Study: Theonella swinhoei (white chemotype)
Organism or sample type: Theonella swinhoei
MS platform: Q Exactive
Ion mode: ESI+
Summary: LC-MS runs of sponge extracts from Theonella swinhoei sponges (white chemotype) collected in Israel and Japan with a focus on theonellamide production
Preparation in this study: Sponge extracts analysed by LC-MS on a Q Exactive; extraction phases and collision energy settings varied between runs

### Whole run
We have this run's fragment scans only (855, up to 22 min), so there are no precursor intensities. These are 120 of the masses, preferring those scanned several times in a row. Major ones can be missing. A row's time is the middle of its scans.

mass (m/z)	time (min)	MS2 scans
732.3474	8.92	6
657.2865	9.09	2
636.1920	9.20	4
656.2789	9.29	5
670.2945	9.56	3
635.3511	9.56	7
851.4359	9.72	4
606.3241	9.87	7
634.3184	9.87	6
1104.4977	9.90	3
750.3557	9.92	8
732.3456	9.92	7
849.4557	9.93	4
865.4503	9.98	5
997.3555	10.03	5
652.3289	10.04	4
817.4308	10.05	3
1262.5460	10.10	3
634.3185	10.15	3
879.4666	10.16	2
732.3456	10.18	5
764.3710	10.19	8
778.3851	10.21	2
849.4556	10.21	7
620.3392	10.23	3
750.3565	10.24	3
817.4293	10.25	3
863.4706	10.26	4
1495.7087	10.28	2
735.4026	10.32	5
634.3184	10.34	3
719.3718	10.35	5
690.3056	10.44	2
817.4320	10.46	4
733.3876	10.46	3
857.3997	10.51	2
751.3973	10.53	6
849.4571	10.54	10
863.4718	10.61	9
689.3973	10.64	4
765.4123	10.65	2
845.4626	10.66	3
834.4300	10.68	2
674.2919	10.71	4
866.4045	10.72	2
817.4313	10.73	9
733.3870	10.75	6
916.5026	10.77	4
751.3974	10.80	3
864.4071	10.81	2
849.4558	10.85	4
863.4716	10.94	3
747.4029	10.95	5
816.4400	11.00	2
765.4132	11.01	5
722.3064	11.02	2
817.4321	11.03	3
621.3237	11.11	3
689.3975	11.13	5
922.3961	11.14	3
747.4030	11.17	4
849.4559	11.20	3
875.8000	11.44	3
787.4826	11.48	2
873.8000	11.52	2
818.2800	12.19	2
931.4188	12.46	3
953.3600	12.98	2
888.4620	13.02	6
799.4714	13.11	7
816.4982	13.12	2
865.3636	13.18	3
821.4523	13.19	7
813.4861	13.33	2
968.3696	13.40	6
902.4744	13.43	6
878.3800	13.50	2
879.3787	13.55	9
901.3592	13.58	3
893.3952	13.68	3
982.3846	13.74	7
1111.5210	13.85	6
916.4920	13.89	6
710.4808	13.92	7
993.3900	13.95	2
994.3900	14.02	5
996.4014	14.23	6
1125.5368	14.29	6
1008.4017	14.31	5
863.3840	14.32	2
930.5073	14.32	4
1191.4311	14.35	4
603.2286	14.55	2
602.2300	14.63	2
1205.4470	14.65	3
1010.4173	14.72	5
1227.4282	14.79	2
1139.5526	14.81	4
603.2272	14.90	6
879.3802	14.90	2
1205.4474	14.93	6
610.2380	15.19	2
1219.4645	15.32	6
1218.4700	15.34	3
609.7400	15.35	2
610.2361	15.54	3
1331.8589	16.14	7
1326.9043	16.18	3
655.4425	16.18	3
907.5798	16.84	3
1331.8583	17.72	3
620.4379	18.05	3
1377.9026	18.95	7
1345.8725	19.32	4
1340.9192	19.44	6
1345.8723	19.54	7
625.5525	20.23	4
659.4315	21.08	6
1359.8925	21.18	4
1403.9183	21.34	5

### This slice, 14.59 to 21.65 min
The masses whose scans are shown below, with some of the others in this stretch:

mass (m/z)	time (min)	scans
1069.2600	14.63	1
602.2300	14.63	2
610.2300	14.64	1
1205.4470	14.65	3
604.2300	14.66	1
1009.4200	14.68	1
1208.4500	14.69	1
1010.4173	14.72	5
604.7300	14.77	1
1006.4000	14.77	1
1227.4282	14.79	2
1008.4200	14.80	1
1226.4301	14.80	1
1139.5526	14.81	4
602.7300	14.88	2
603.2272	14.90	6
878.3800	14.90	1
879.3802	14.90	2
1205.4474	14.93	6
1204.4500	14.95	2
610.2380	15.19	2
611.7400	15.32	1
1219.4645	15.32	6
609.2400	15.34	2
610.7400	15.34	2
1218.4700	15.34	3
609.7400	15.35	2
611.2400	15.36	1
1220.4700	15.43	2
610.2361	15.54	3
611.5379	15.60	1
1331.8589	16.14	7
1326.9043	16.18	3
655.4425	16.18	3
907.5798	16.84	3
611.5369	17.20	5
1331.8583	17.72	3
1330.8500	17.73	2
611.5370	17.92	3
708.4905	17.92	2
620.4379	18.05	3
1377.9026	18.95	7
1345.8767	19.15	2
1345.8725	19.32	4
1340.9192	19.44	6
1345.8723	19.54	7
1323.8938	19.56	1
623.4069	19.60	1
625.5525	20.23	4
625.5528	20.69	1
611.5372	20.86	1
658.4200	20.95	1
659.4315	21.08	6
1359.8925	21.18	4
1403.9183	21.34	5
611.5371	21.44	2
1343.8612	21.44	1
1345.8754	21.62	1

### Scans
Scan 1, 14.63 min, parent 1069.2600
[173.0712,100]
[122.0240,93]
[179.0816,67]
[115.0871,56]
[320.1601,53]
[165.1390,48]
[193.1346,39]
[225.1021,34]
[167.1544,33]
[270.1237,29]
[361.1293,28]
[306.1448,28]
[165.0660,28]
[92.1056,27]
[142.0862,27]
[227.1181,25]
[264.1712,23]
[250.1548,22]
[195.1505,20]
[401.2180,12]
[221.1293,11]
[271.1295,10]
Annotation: Fragments with one fitting formula: 167.1544 C10H19N2+, 165.1390 C10H17N2+, 115.0871 C5H11N2O+.

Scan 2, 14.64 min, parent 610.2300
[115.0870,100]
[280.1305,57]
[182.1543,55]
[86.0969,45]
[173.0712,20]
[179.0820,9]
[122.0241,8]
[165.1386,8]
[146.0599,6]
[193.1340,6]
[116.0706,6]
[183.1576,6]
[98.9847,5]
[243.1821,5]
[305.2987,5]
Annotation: Fragments with one fitting formula: 165.1386 C10H17N2+, 116.0706 C5H10NO2+, 115.0870 C5H11N2O+, 86.0969 C5H12N+. Commonly read as 86.0969 (leucine or isoleucine immonium), though other structures fit.

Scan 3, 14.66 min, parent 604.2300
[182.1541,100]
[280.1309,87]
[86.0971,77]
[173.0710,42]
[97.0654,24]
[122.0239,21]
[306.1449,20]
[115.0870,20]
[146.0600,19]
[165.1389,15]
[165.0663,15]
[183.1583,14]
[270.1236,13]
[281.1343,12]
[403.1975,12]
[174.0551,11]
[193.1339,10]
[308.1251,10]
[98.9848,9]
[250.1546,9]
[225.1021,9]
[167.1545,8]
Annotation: Fragments with one fitting formula: 167.1545 C10H19N2+, 165.1389 C10H17N2+, 115.0870 C5H11N2O+, 97.0654 C6H9O+, 86.0971 C5H12N+. Commonly read as 86.0971 (leucine or isoleucine immonium), though other structures fit.

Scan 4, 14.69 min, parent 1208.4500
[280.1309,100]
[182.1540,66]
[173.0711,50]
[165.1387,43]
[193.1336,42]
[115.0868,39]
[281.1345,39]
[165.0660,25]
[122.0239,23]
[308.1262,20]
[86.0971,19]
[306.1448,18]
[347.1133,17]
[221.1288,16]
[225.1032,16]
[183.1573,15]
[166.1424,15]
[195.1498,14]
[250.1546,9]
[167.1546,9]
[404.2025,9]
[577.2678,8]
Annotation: Fragments with one fitting formula: 167.1546 C10H19N2+, 165.1387 C10H17N2+, 115.0868 C5H11N2O+, 86.0971 C5H12N+. Commonly read as 86.0971 (leucine or isoleucine immonium), though other structures fit.

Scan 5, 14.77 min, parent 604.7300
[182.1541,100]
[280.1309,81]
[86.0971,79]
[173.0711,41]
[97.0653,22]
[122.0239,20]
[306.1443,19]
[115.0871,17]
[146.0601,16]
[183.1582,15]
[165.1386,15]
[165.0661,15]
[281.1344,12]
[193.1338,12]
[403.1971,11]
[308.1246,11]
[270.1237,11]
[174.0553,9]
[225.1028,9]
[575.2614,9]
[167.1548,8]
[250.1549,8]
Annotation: Fragments with one fitting formula: 167.1548 C10H19N2+, 165.1386 C10H17N2+, 115.0871 C5H11N2O+, 97.0653 C6H9O+, 86.0971 C5H12N+. Commonly read as 86.0971 (leucine or isoleucine immonium), though other structures fit.

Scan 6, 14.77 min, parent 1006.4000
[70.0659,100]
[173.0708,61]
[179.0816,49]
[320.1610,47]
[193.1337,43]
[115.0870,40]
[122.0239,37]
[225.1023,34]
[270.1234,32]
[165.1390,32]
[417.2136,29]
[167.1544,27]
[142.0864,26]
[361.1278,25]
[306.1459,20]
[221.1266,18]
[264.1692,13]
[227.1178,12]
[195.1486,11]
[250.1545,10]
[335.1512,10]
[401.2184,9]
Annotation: Fragments with one fitting formula: 167.1544 C10H19N2+, 165.1390 C10H17N2+, 115.0870 C5H11N2O+, 70.0659 C4H8N+. Commonly read as 70.0659 (proline immonium), though other structures fit.

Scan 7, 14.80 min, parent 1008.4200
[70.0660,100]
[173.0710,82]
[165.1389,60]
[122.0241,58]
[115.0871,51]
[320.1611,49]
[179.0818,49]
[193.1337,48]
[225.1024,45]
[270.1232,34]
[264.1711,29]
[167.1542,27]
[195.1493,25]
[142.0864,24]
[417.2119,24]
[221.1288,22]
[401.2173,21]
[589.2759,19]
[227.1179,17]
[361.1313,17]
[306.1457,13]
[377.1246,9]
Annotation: Fragments with one fitting formula: 167.1542 C10H19N2+, 165.1389 C10H17N2+, 115.0871 C5H11N2O+, 70.0660 C4H8N+. Commonly read as 70.0660 (proline immonium), though other structures fit.

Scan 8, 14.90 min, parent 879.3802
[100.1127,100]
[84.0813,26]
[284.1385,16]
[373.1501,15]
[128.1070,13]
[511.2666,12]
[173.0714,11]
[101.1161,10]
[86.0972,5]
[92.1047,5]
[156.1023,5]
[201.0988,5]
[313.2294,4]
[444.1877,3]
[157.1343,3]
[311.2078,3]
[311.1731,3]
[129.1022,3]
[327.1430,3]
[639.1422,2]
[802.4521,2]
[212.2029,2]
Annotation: Fragments with one fitting formula: 100.1127 C6H14N+, 86.0972 C5H12N+, 84.0813 C5H10N+. Commonly read as 84.0813 (lysine or pipecolate immonium), though other structures fit.

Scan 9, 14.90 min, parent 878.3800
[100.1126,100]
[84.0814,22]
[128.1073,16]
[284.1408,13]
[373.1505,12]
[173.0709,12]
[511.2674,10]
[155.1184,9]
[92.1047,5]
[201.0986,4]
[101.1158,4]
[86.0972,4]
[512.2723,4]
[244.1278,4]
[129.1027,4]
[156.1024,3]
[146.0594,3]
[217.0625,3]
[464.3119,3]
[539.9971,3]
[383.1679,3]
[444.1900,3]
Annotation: Fragments with one fitting formula: 155.1184 C8H15N2O+, 128.1073 C7H14NO+, 100.1126 C6H14N+, 84.0814 C5H10N+. Commonly read as 84.0814 (lysine or pipecolate immonium), though other structures fit.

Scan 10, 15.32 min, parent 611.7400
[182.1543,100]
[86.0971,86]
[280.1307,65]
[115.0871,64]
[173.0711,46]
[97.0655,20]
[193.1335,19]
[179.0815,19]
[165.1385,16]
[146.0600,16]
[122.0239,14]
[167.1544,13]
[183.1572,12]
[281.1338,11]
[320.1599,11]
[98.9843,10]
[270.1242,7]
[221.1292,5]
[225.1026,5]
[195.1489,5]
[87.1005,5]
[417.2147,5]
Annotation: Fragments with one fitting formula: 167.1544 C10H19N2+, 115.0871 C5H11N2O+, 97.0655 C6H9O+, 86.0971 C5H12N+. Commonly read as 86.0971 (leucine or isoleucine immonium), though other structures fit.

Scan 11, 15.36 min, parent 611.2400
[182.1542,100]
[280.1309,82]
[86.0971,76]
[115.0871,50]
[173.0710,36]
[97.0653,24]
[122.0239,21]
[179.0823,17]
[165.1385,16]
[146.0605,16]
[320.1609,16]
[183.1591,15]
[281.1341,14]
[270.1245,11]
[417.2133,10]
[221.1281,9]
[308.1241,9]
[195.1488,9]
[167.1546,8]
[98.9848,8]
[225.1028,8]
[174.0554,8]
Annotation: Fragments with one fitting formula: 167.1546 C10H19N2+, 115.0871 C5H11N2O+, 97.0653 C6H9O+, 86.0971 C5H12N+. Commonly read as 86.0971 (leucine or isoleucine immonium), though other structures fit.

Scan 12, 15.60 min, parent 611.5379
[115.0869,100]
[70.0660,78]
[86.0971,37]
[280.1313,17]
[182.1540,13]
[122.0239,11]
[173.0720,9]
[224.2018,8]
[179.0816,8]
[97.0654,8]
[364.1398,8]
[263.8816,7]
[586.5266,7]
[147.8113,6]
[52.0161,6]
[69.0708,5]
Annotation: Ranked ion formulas (unconfirmed): C36H71N2O5+ 0.20. Fragments with one fitting formula: 115.0869 C5H11N2O+, 97.0654 C6H9O+, 86.0971 C5H12N+, 70.0660 C4H8N+, 69.0708 C5H9+. Commonly read as 86.0971 (leucine or isoleucine immonium), 70.0660 (proline immonium), though other structures fit.

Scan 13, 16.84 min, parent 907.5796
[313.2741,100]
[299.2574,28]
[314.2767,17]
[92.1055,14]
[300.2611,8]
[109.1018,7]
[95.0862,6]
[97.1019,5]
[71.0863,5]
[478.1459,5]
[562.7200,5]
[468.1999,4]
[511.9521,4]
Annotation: Tentatively the lipid LPE 16:0 (C21H44NO7P, [2M+H]+). This ion alone may not settle the call.
Annotated peaks:
- 468.1999 = C19H35NO10P+
- 313.2741 = C19H37O3+
- 109.1018 = C8H13+
- 97.1019 = C7H13+
- 95.0862 = C7H11+
- 71.0863 = C5H11+

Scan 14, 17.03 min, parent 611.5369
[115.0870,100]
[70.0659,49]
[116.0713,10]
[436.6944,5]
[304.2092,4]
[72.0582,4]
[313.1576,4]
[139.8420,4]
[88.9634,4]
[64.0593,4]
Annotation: Ion formula probably C36H71N2O5+.
Annotated peaks:
- 116.0713 = C5H10NO2+
- 115.0870 = C5H11N2O+
- 70.0659 = C4H8N+

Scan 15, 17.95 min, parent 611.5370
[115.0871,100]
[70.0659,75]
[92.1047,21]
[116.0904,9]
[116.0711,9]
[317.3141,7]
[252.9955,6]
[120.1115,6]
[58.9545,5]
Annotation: Ion formula probably C36H71N2O5+.
Annotated peaks:
- 116.0711 = C5H10NO2+
- 115.0871 = C5H11N2O+
- 70.0659 = C4H8N+

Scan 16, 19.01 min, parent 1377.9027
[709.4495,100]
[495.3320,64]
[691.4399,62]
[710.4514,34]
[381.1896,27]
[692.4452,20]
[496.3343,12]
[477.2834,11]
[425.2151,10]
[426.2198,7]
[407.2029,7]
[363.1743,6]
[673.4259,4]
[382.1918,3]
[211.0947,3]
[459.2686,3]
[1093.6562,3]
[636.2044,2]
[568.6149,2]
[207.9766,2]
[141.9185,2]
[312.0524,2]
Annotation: Ion formula probably C74H130NaO21+. This ion alone may not settle the call. Some main peaks are unassigned, so the spectrum may be mixed.

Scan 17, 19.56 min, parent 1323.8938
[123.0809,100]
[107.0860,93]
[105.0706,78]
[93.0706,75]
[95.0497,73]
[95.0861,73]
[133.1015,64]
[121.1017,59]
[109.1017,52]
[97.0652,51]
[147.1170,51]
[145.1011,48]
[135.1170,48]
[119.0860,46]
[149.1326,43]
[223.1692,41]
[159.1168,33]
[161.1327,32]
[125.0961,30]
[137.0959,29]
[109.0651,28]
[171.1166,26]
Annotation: Ion formula probably C73H127O20+. This ion alone may not settle the call.
Annotated peaks:
- 223.1692 = C14H23O2+
- 171.1166 = C13H15+
- 161.1327 = C12H17+
- 159.1168 = C12H15+
- 149.1326 = C11H17+
- 147.1170 = C11H15+
- 145.1011 = C11H13+
- 137.0959 = C9H13O+
- 135.1170 = C10H15+
- 133.1015 = C10H13+
- 125.0961 = C8H13O+
- 123.0809 = C8H11O+
- 121.1017 = C9H13+
- 119.0860 = C9H11+
- 109.1017 = C8H13+
- 109.0651 = C7H9O+
- 107.0860 = C8H11+
- 105.0706 = C8H9+
- 97.0652 = C6H9O+
- 95.0861 = C7H11+
- 95.0497 = C6H7O+
- 93.0706 = C7H9+

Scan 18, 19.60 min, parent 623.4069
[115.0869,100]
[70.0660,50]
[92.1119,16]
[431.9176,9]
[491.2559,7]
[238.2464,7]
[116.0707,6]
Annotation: Fragments with one fitting formula: 116.0707 C5H10NO2+, 115.0869 C5H11N2O+, 70.0660 C4H8N+. Commonly read as 70.0660 (proline immonium), though other structures fit.

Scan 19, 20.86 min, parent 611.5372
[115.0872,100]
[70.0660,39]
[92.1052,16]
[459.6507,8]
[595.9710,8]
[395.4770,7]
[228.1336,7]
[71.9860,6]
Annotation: Ranked ion formulas (unconfirmed): C36H71N2O5+ 0.11. Fragments with one fitting formula: 115.0872 C5H11N2O+, 70.0660 C4H8N+. Commonly read as 70.0660 (proline immonium), though other structures fit.

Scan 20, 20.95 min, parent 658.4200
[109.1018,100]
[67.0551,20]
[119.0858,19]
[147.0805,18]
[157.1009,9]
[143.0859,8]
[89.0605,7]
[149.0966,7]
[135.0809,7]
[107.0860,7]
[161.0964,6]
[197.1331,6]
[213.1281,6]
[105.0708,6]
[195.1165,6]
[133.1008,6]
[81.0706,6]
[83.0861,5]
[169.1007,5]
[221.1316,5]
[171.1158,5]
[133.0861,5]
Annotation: Fragments with one fitting formula: 149.0966 C10H13O+, 143.0859 C11H11+, 135.0809 C9H11O+, 119.0858 C9H11+, 109.1018 C8H13+, 107.0860 C8H11+, 105.0708 C8H9+, 89.0605 C4H9O2+, 83.0861 C6H11+, 81.0706 C6H9+, 67.0551 C5H7+.

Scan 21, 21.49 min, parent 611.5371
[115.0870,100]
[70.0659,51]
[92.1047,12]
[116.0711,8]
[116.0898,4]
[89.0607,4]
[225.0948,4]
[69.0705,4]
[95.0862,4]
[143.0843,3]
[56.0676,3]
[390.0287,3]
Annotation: Ion formula probably C36H71N2O5+.
Annotated peaks:
- 116.0711 = C5H10NO2+
- 115.0870 = C5H11N2O+
- 70.0659 = C4H8N+

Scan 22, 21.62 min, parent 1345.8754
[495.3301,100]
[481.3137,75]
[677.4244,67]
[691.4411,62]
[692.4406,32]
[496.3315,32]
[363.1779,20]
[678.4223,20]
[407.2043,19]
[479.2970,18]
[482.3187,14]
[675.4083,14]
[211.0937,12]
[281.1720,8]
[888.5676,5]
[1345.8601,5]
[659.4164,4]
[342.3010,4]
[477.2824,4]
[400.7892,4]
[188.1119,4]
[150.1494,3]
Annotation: C73H126NaO20+; most likely C73H126O20 as [M+Na]+. No structure assigned.

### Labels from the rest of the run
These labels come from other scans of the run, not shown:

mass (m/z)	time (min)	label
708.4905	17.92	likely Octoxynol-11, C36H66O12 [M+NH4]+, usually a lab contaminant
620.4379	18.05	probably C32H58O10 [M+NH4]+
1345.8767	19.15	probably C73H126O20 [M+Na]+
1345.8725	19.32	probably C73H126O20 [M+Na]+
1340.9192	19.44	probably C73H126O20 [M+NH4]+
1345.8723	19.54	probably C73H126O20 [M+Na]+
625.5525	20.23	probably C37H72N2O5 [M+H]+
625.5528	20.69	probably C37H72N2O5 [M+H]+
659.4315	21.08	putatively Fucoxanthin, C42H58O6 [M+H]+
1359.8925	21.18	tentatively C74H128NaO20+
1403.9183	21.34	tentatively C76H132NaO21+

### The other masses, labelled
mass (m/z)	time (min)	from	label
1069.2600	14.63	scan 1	unassigned
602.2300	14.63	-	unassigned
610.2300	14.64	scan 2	unassigned
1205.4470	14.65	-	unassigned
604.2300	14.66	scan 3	unassigned
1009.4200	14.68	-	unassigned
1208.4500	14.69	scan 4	unassigned
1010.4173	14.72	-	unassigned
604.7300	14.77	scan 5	unassigned
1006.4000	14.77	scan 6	unassigned
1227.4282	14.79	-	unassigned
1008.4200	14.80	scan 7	unassigned
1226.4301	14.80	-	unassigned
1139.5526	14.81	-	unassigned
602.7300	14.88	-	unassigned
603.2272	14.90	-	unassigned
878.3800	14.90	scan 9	unassigned
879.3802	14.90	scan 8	unassigned
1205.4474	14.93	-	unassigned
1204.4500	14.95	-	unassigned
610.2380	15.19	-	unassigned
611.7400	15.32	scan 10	unassigned
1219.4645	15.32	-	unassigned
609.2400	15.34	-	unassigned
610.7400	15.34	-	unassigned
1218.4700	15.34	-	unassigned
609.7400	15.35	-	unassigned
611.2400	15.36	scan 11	unassigned
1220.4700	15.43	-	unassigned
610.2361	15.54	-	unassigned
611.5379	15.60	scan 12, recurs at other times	unassigned (perhaps background, or a peak's tail)
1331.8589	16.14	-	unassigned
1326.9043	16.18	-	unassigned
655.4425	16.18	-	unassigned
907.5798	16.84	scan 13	tentatively LPE 16:0, C21H44NO7P [2M+H]+
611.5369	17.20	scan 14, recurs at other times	tentatively C36H71N2O5+ (perhaps background, or a peak's tail)
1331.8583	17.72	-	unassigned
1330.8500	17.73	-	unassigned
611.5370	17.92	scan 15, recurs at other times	tentatively C36H71N2O5+ (perhaps background, or a peak's tail)
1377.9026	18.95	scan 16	tentatively C74H130NaO21+ (the spectrum may be mixed)
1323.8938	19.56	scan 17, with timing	probably [M+H]+ of the molecule that gives 1345.8723 (C73H126O20)
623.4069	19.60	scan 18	unassigned
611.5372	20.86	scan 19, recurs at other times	unassigned (perhaps background, or a peak's tail)
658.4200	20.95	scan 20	unassigned
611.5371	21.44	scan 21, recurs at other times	tentatively C36H71N2O5+ (perhaps background, or a peak's tail)
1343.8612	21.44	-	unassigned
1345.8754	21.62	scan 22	probably C73H126O20 [M+Na]+

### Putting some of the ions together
- At 19.54 min, 2 masses probably come from one molecule, C73H126O20: 1345.8723 [M+Na]+ and 1323.8938 [M+H]+.